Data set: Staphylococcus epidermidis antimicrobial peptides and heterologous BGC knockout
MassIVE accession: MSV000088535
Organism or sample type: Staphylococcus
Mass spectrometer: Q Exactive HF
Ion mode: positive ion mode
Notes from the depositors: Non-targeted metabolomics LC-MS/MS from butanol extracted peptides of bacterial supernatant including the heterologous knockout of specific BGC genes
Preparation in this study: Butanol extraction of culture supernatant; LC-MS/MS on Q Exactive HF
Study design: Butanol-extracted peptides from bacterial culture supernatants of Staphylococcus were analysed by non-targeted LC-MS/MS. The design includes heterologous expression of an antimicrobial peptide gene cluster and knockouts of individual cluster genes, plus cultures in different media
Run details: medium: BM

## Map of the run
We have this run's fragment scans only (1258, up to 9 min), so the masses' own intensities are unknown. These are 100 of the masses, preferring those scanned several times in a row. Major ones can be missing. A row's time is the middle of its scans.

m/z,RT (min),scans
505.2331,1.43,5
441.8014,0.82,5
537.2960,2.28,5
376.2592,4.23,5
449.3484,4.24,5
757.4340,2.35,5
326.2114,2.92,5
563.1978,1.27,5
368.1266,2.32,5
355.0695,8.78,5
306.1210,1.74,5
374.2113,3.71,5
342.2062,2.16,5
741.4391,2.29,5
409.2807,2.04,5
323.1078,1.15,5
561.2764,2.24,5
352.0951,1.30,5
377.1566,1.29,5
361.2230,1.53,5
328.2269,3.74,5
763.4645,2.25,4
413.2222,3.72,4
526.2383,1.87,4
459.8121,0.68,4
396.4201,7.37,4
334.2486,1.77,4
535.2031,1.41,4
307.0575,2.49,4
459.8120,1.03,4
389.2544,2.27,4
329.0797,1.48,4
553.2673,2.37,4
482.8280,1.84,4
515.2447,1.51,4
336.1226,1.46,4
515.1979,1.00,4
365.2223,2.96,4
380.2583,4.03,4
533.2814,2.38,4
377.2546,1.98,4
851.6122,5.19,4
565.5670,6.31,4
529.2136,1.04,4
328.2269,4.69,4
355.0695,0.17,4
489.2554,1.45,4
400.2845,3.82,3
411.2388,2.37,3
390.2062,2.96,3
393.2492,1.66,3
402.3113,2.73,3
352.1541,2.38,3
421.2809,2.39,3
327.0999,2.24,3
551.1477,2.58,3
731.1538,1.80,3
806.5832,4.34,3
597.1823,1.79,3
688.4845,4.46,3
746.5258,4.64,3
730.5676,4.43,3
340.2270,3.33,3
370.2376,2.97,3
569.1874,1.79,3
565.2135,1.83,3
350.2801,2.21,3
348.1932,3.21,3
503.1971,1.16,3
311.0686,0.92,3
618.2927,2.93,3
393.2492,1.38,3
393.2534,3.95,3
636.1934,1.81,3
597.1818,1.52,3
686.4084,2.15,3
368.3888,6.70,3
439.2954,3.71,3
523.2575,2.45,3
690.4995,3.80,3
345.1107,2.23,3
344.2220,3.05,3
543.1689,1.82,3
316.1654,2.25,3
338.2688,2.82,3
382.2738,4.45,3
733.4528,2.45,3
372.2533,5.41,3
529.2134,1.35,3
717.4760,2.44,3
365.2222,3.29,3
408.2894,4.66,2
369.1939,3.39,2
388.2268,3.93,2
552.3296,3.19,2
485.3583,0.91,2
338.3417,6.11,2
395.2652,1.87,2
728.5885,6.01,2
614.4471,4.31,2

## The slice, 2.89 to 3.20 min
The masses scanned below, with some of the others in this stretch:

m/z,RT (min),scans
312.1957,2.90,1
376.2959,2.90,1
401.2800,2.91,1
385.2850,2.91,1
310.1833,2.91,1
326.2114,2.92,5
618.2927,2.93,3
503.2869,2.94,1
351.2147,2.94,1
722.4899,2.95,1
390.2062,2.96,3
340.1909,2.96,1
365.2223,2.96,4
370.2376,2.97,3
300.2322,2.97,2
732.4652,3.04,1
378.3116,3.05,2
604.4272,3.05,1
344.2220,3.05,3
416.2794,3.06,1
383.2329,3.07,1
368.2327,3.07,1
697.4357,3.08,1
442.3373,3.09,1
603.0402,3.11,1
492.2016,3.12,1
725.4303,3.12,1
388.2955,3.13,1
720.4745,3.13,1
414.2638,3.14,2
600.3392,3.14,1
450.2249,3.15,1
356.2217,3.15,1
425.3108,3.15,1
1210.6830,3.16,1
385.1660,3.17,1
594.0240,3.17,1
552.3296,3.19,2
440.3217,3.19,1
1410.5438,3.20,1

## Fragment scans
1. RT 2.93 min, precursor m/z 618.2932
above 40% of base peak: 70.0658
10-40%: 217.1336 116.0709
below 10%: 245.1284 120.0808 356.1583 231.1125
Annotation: Likely formula C33H39N5O7 ([M+H]+, ion C33H40N5O7+).
Peak formulas, by exact mass: 356.1583: C14H22N5O6+; 245.1284: C14H17N2O2+; 217.1336: C13H17N2O+; 120.0808: C8H10N+; 116.0709: C5H10NO2+; 70.0658: C4H8N+
Possible structures for C33H39N5O7 [M+H]+ (probability): 0.12 O=C1CCC(C(=O)NC(Cc2ccccc2)C(=O)N2CCCC2C(=O)NC(Cc2ccccc2)C(=O)N2CCCC2C(=O)O)N1 (in silico); 0.08 CC(O)C(=O)NC(Cc1c[nH]c2ccccc12)C(=O)N1CCCC1C(=O)NC(Cc1ccccc1)C(=O)N1CCCC1C(=O)O (in silico); 0.80 not listed

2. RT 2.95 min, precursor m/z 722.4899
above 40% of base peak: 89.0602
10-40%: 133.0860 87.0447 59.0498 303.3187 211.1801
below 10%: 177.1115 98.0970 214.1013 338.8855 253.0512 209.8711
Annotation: Low-mass fragments fit 133.0860 C6H13O3+, 98.0970 C6H12N+, 89.0602 C4H9O2+, 87.0447 C4H7O2+, 59.0498 C3H7O+.

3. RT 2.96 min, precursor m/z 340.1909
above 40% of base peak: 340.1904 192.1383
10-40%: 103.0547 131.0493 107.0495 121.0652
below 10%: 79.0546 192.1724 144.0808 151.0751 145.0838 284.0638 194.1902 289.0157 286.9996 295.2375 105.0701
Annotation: Composition C21H26NO3+; not identified further.
Peak formulas, by exact mass: 340.1904: C21H26NO3+ (precursor); 192.1383: C12H18NO+; 151.0751: C9H11O2+; 144.0808: C10H10N+; 131.0493: C9H7O+; 121.0652: C8H9O+; 107.0495: C7H7O+; 105.0701: C8H9+; 103.0547: C8H7+; 79.0546: C6H7+

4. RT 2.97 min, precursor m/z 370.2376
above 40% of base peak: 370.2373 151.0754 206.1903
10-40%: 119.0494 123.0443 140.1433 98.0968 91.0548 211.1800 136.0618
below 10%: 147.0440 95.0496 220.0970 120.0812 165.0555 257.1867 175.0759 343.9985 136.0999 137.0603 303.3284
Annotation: Composition C23H32NO3+; not identified further. A better scan would help confirm this.
Peak formulas, by exact mass: 370.2373: C23H32NO3+ (precursor); 220.0970: C12H14NO3+; 206.1903: C14H24N+; 175.0759: C11H11O2+; 165.0555: C9H9O3+; 151.0754: C9H11O2+; 147.0440: C9H7O2+; 140.1433: C9H18N+; 137.0603: C8H9O2+; 123.0443: C7H7O2+; 120.0812: C8H10N+; 119.0494: C8H7O+; 98.0968: C6H12N+; 95.0496: C6H7O+; 91.0548: C7H7+

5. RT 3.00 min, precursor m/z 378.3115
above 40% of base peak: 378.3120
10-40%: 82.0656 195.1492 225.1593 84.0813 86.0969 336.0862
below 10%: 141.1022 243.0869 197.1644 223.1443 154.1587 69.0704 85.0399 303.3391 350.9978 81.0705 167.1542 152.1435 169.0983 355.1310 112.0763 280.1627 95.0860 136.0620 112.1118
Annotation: Best ion formula, uncertain: C22H40N3O2+.
Peak formulas, by exact mass: 378.3120: C22H40N3O2+ (precursor); 223.1443: C12H19N2O2+; 195.1492: C11H19N2O+; 169.0983: C8H13N2O2+; 167.1542: C10H19N2+; 154.1587: C10H20N+; 152.1435: C10H18N+; 141.1022: C7H13N2O+; 112.1118: C7H14N+; 112.0763: C6H10NO+; 95.0860: C7H11+; 86.0969: C5H12N+; 85.0399: C3H5N2O+; 84.0813: C5H10N+; 82.0656: C5H8N+; 81.0705: C6H9+; 69.0704: C5H9+

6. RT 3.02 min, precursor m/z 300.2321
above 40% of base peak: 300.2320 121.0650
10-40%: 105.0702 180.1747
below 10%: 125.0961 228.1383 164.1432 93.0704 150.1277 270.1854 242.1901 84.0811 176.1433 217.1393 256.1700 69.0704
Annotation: Composition C20H30NO+; not identified further.
Peak formulas, by exact mass: 300.2320: C20H30NO+ (precursor); 270.1854: C18H24NO+ loss of C2H6; 256.1700: C17H22NO+ loss of C3H8; 242.1901: C17H24N+ loss of C3H6O; 228.1383: C15H18NO+ loss of C5H12; 180.1747: C12H22N+; 176.1433: C12H18N+; 164.1432: C11H18N+; 150.1277: C10H16N+; 125.0961: C8H13O+; 121.0650: C8H9O+; 105.0702: C8H9+; 93.0704: C7H9+; 84.0811: C5H10N+; 69.0704: C5H9+

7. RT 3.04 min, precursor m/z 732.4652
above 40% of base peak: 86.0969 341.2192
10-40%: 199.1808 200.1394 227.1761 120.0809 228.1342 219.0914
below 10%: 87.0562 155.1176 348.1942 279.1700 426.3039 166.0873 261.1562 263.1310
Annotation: Likely formula C37H61N7O8 ([M+H]+, ion C37H62N7O8+).
Peak formulas, by exact mass: 426.3039: C16H40N7O6+; 348.1942: C19H22N7+; 341.2192: C16H29N4O4+; 261.1562: C10H21N4O4+; 228.1342: C10H18N3O3+; 227.1761: C12H23N2O2+; 219.0914: C15H11N2+; 200.1394: C9H18N3O2+; 199.1808: C11H23N2O+; 166.0873: C9H12NO2+; 155.1176: C8H15N2O+; 120.0809: C8H10N+; 87.0562: C3H7N2O+; 86.0969: C5H12N+

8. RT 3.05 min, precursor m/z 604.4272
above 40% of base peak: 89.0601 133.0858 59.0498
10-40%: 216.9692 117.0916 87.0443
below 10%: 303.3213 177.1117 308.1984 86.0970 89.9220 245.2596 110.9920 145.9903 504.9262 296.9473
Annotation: Low-mass fragments fit 133.0858 C6H13O3+, 117.0916 C6H13O2+, 89.0601 C4H9O2+, 87.0443 C4H7O2+, 86.0970 C5H12N+.

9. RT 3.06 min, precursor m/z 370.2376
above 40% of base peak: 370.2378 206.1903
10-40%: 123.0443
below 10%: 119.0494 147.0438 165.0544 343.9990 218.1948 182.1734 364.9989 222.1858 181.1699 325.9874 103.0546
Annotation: Composition C23H32NO3+; not identified further.
Peak formulas, by exact mass: 370.2378: C23H32NO3+ (precursor); 222.1858: C14H24NO+; 206.1903: C14H24N+; 165.0544: C9H9O3+; 147.0438: C9H7O2+; 123.0443: C7H7O2+; 119.0494: C8H7O+; 103.0546: C8H7+

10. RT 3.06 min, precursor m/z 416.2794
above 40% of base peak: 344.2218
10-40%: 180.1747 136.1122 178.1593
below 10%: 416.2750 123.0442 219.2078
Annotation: Best ion formula, uncertain: C25H38NO4+.

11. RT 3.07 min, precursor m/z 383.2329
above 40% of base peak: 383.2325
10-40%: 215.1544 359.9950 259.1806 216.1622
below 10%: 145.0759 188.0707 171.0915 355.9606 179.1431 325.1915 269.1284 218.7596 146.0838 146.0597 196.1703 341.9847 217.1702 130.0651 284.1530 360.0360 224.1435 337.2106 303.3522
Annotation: Composition C23H31N2O3+; not identified further. This ion alone may not settle the call.
Peak formulas, by exact mass: 383.2325: C23H31N2O3+ (precursor); 325.1915: C20H25N2O2+ loss of C3H6O; 284.1530: C17H20N2O2+•; 269.1284: C16H17N2O2+; 259.1806: C16H23N2O+; 224.1435: C16H18N+; 217.1702: C14H21N2+; 216.1622: C14H20N2+•; 215.1544: C14H19N2+; 196.1703: C12H22NO+; 188.0707: C11H10NO2+; 179.1431: C12H19O+; 171.0915: C11H11N2+; 146.0838: C9H10N2+•; 146.0597: C9H8NO+; 145.0759: C9H9N2+; 130.0651: C9H8N+

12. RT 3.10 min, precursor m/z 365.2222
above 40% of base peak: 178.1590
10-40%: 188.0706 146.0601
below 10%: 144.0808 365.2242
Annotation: Composition C23H29N2O2+; not identified further.
Peak formulas, by exact mass: 365.2242: C23H29N2O2+ (precursor); 188.0706: C11H10NO2+; 178.1590: C12H20N+; 146.0601: C9H8NO+; 144.0808: C10H10N+

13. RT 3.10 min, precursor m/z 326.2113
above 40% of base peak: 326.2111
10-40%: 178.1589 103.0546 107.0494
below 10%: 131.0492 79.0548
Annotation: Composition C21H28NO2+; not identified further. Class: Phenylpropanoic acids.
Peak formulas, by exact mass: 326.2111: C21H28NO2+ (precursor); 178.1589: C12H20N+; 131.0492: C9H7O+; 107.0494: C7H7O+; 103.0546: C8H7+; 79.0548: C6H7+

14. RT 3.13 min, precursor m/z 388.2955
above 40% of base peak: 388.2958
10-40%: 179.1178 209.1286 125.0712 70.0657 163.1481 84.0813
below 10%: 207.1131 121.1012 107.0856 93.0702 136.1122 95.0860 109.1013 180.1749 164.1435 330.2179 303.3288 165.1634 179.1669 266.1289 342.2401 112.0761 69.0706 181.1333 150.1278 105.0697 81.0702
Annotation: Formula candidates: C23H38N3O2+ 0.54. Top candidate: [M+H]+ of C23H37N3O2. If C23H38N3O2+: assigned product ions: 330.2179 C19H28N3O2+, 209.1286 C11H17N2O2+, 207.1131 C11H15N2O2+, 181.1333 C10H17N2O+, 180.1749 C12H22N+, 179.1178 C10H15N2O+, 165.1634 C12H21+, 164.1435 C11H18N+, 163.1481 C12H19+, 150.1278 C10H16N+, 136.1122 C9H14N+, 125.0712 C6H9N2O+, 121.1012 C9H13+, 112.0761 C6H10NO+, 109.1013 C8H13+, 107.0856 C8H11+, 105.0697 C8H9+, 95.0860 C7H11+, 93.0702 C7H9+, 84.0813 C5H10N+, 81.0702 C6H9+, 70.0657 C4H8N+, 69.0706 C5H9+.

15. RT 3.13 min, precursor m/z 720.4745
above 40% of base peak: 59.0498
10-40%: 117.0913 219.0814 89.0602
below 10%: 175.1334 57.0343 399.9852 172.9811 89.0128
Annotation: Low-mass fragments fit 117.0913 C6H13O2+, 89.0602 C4H9O2+.

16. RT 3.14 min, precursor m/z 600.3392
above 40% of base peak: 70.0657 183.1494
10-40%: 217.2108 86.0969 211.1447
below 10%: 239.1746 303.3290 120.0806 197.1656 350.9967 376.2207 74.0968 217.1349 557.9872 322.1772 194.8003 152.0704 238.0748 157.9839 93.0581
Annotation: Likely formula C31H45N5O7 ([M+H]+, ion C31H46N5O7+).
Peak formulas, by exact mass: 376.2207: C15H30N5O6+; 322.1772: C16H24N3O4+; 217.1349: C13H17N2O+; 211.1447: C11H19N2O2+; 197.1656: C11H21N2O+; 183.1494: C10H19N2O+; 157.9839: C3N3O5+; 152.0704: C8H10NO2+; 120.0806: C8H10N+; 86.0969: C5H12N+; 74.0968: C4H12N+; 70.0657: C4H8N+

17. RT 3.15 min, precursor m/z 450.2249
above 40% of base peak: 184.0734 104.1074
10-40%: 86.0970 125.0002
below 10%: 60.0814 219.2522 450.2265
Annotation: Formula candidates: C20H37NO8P+ 0.83; C25H33NNaO5+ 0.13. Top candidate: [M+H]+ of C20H36NO8P. If C20H37NO8P+: fragments: 184.0734 C5H15NO4P+, 125.0002 C2H6O4P+, 104.1074 C5H14NO+, 86.0970 C5H12N+, 60.0814 C3H10N+.

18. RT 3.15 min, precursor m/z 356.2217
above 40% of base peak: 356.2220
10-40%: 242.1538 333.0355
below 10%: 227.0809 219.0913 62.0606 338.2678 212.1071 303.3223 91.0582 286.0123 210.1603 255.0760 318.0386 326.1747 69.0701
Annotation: Best ion formula, uncertain: C22H30NO3+.
Peak formulas, by exact mass: 356.2220: C22H30NO3+ (precursor); 242.1538: C16H20NO+; 212.1071: C14H14NO+; 69.0701: C5H9+; 62.0606: C2H8NO+

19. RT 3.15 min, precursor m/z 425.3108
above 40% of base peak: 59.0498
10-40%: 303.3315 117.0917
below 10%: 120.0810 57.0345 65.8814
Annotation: PPG (7), CC(O)COC(C)COC(C)COC(C)COC(C)COC(C)COC(C)CO; C21H44O8, [M+H]+. No standard was run. Class: Organooxygen compounds.
Peak formulas, by exact mass: 117.0917: C6H13O2+; 59.0498: C3H7O+; 57.0345: C3H5O+
Possible structures for C21H44O8 [M+H]+ (probability): 0.94 PPG (7), CC(O)COC(C)COC(C)COC(C)COC(C)COC(C)COC(C)CO; 0.06 not listed

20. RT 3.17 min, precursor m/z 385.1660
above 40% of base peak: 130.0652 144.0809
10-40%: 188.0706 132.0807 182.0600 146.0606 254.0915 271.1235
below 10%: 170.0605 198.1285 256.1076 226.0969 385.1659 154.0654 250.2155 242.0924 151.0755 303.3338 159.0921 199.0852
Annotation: Likely formula C23H20N4O2 ([M+H]+, ion C23H21N4O2+). Class: Indoles and derivatives.
Peak formulas, by exact mass: 385.1659: C23H21N4O2+ (precursor); 271.1235: C19H15N2+; 242.0924: C13H12N3O2+; 198.1285: C14H16N+; 188.0706: C11H10NO2+; 182.0600: C12H8NO+; 170.0605: C11H8NO+; 159.0921: C10H11N2+; 154.0654: C11H8N+; 151.0755: C9H11O2+; 146.0606: C9H8NO+; 144.0809: C10H10N+; 132.0807: C9H10N+; 130.0652: C9H8N+
Possible structures for C23H20N4O2 [M+H]+ (probability): 0.43 O=C1NC(Cc2c[nH]c3ccccc23)C(=O)N2Cc3[nH]c4ccccc4c3CC12; 0.10 O=C1NC(Cc2cc3ccccc3[nH]2)C(=O)N2Cc3[nH]c4ccccc4c3CC12; 0.47 not listed

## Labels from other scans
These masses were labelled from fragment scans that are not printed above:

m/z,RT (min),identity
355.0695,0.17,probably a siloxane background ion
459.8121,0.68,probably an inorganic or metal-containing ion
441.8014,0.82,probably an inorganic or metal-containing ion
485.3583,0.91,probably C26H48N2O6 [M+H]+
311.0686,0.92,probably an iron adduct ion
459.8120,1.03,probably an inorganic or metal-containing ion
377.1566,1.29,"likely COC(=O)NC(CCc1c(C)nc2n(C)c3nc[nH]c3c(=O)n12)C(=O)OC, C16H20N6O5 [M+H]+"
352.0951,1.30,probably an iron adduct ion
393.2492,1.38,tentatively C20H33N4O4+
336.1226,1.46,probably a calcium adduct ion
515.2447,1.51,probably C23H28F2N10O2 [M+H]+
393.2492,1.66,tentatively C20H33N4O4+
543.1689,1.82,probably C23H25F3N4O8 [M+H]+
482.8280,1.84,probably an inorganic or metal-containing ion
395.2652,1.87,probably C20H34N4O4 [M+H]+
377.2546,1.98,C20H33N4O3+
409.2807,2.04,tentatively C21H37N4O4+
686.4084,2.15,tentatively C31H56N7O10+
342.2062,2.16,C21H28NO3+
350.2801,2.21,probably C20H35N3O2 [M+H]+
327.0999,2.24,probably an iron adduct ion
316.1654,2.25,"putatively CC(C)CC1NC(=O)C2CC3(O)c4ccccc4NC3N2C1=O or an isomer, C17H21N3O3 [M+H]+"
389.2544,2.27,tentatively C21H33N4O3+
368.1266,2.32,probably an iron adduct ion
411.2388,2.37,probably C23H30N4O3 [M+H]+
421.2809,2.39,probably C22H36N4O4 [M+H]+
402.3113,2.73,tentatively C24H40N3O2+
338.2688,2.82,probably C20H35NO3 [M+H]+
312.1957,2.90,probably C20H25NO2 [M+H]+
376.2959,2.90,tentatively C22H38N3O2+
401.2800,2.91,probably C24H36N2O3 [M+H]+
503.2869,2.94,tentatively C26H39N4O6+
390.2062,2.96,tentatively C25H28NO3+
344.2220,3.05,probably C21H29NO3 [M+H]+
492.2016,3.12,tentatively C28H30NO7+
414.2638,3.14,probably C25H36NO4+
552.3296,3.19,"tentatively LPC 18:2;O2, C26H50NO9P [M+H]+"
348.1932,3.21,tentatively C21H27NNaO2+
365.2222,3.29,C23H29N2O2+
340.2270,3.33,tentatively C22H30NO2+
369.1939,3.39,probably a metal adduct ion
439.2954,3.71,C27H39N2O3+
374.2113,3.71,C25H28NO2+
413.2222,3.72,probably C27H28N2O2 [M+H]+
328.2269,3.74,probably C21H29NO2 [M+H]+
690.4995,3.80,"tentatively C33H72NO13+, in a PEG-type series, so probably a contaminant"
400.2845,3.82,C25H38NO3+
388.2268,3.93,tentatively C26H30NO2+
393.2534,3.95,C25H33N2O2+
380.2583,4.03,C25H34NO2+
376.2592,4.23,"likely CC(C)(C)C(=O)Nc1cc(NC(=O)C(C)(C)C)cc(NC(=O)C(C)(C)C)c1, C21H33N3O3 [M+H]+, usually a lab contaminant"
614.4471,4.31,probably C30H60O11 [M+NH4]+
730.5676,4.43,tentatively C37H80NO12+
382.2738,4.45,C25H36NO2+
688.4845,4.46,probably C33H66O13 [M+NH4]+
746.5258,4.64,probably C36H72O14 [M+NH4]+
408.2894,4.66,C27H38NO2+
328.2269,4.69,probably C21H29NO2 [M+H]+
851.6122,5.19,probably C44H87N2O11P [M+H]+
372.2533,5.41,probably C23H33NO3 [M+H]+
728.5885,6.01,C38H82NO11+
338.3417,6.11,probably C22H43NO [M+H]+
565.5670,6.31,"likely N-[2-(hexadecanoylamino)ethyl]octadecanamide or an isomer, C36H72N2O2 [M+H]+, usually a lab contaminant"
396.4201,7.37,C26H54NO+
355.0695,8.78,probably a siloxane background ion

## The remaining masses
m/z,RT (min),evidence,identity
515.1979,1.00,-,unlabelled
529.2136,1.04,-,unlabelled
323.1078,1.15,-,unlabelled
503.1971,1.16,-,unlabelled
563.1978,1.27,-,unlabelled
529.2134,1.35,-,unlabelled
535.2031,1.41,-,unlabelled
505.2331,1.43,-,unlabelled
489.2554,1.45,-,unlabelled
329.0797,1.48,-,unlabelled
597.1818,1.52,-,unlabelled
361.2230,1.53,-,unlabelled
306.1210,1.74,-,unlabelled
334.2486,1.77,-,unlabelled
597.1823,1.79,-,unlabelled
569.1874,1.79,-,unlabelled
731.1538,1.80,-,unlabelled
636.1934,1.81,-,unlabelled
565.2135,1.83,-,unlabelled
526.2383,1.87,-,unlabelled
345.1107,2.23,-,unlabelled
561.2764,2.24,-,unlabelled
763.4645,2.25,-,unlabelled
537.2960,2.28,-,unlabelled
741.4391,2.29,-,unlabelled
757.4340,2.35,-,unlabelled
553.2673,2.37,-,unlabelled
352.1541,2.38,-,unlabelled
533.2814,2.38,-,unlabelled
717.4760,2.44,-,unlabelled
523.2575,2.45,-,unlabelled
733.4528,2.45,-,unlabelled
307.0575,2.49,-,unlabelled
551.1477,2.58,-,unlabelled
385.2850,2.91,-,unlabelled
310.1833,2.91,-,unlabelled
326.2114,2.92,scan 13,C21H28NO2+
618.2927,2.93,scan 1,probably C33H39N5O7 [M+H]+
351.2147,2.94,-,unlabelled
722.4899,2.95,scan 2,unlabelled
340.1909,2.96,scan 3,C21H26NO3+
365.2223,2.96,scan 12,C23H29N2O2+
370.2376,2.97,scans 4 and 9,probably C23H32NO3+
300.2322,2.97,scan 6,C20H30NO+
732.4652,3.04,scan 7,probably C37H61N7O8 [M+H]+
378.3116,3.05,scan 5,tentatively C22H40N3O2+
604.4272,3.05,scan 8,unlabelled
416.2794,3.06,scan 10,tentatively C25H38NO4+
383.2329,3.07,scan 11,probably C23H31N2O3+
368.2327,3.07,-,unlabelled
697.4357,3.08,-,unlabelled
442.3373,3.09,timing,"probably [M+NH4]+ of the molecule that gives 425.3108 (PPG (7)), usually a lab contaminant"
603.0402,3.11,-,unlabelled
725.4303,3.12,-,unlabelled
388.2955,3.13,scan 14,unlabelled
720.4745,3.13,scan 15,unlabelled
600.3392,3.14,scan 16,probably C31H45N5O7 [M+H]+
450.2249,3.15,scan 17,unlabelled
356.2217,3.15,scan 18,tentatively C22H30NO3+
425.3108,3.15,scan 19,"PPG (7), C21H44O8 [M+H]+, usually a lab contaminant"
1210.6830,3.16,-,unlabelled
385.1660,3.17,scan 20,probably C23H20N4O2 [M+H]+
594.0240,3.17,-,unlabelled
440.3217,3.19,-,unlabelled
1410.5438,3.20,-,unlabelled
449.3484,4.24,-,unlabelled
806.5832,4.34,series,"likely an ethoxylated polymer, in a series 44.026 Da apart in neutral mass"
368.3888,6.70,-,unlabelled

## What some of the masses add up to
- At 3.15 min, 2 masses probably come from one molecule, PPG (7) (C21H44O8), usually a lab contaminant: 425.3108 [M+H]+ and 442.3373 [M+NH4]+.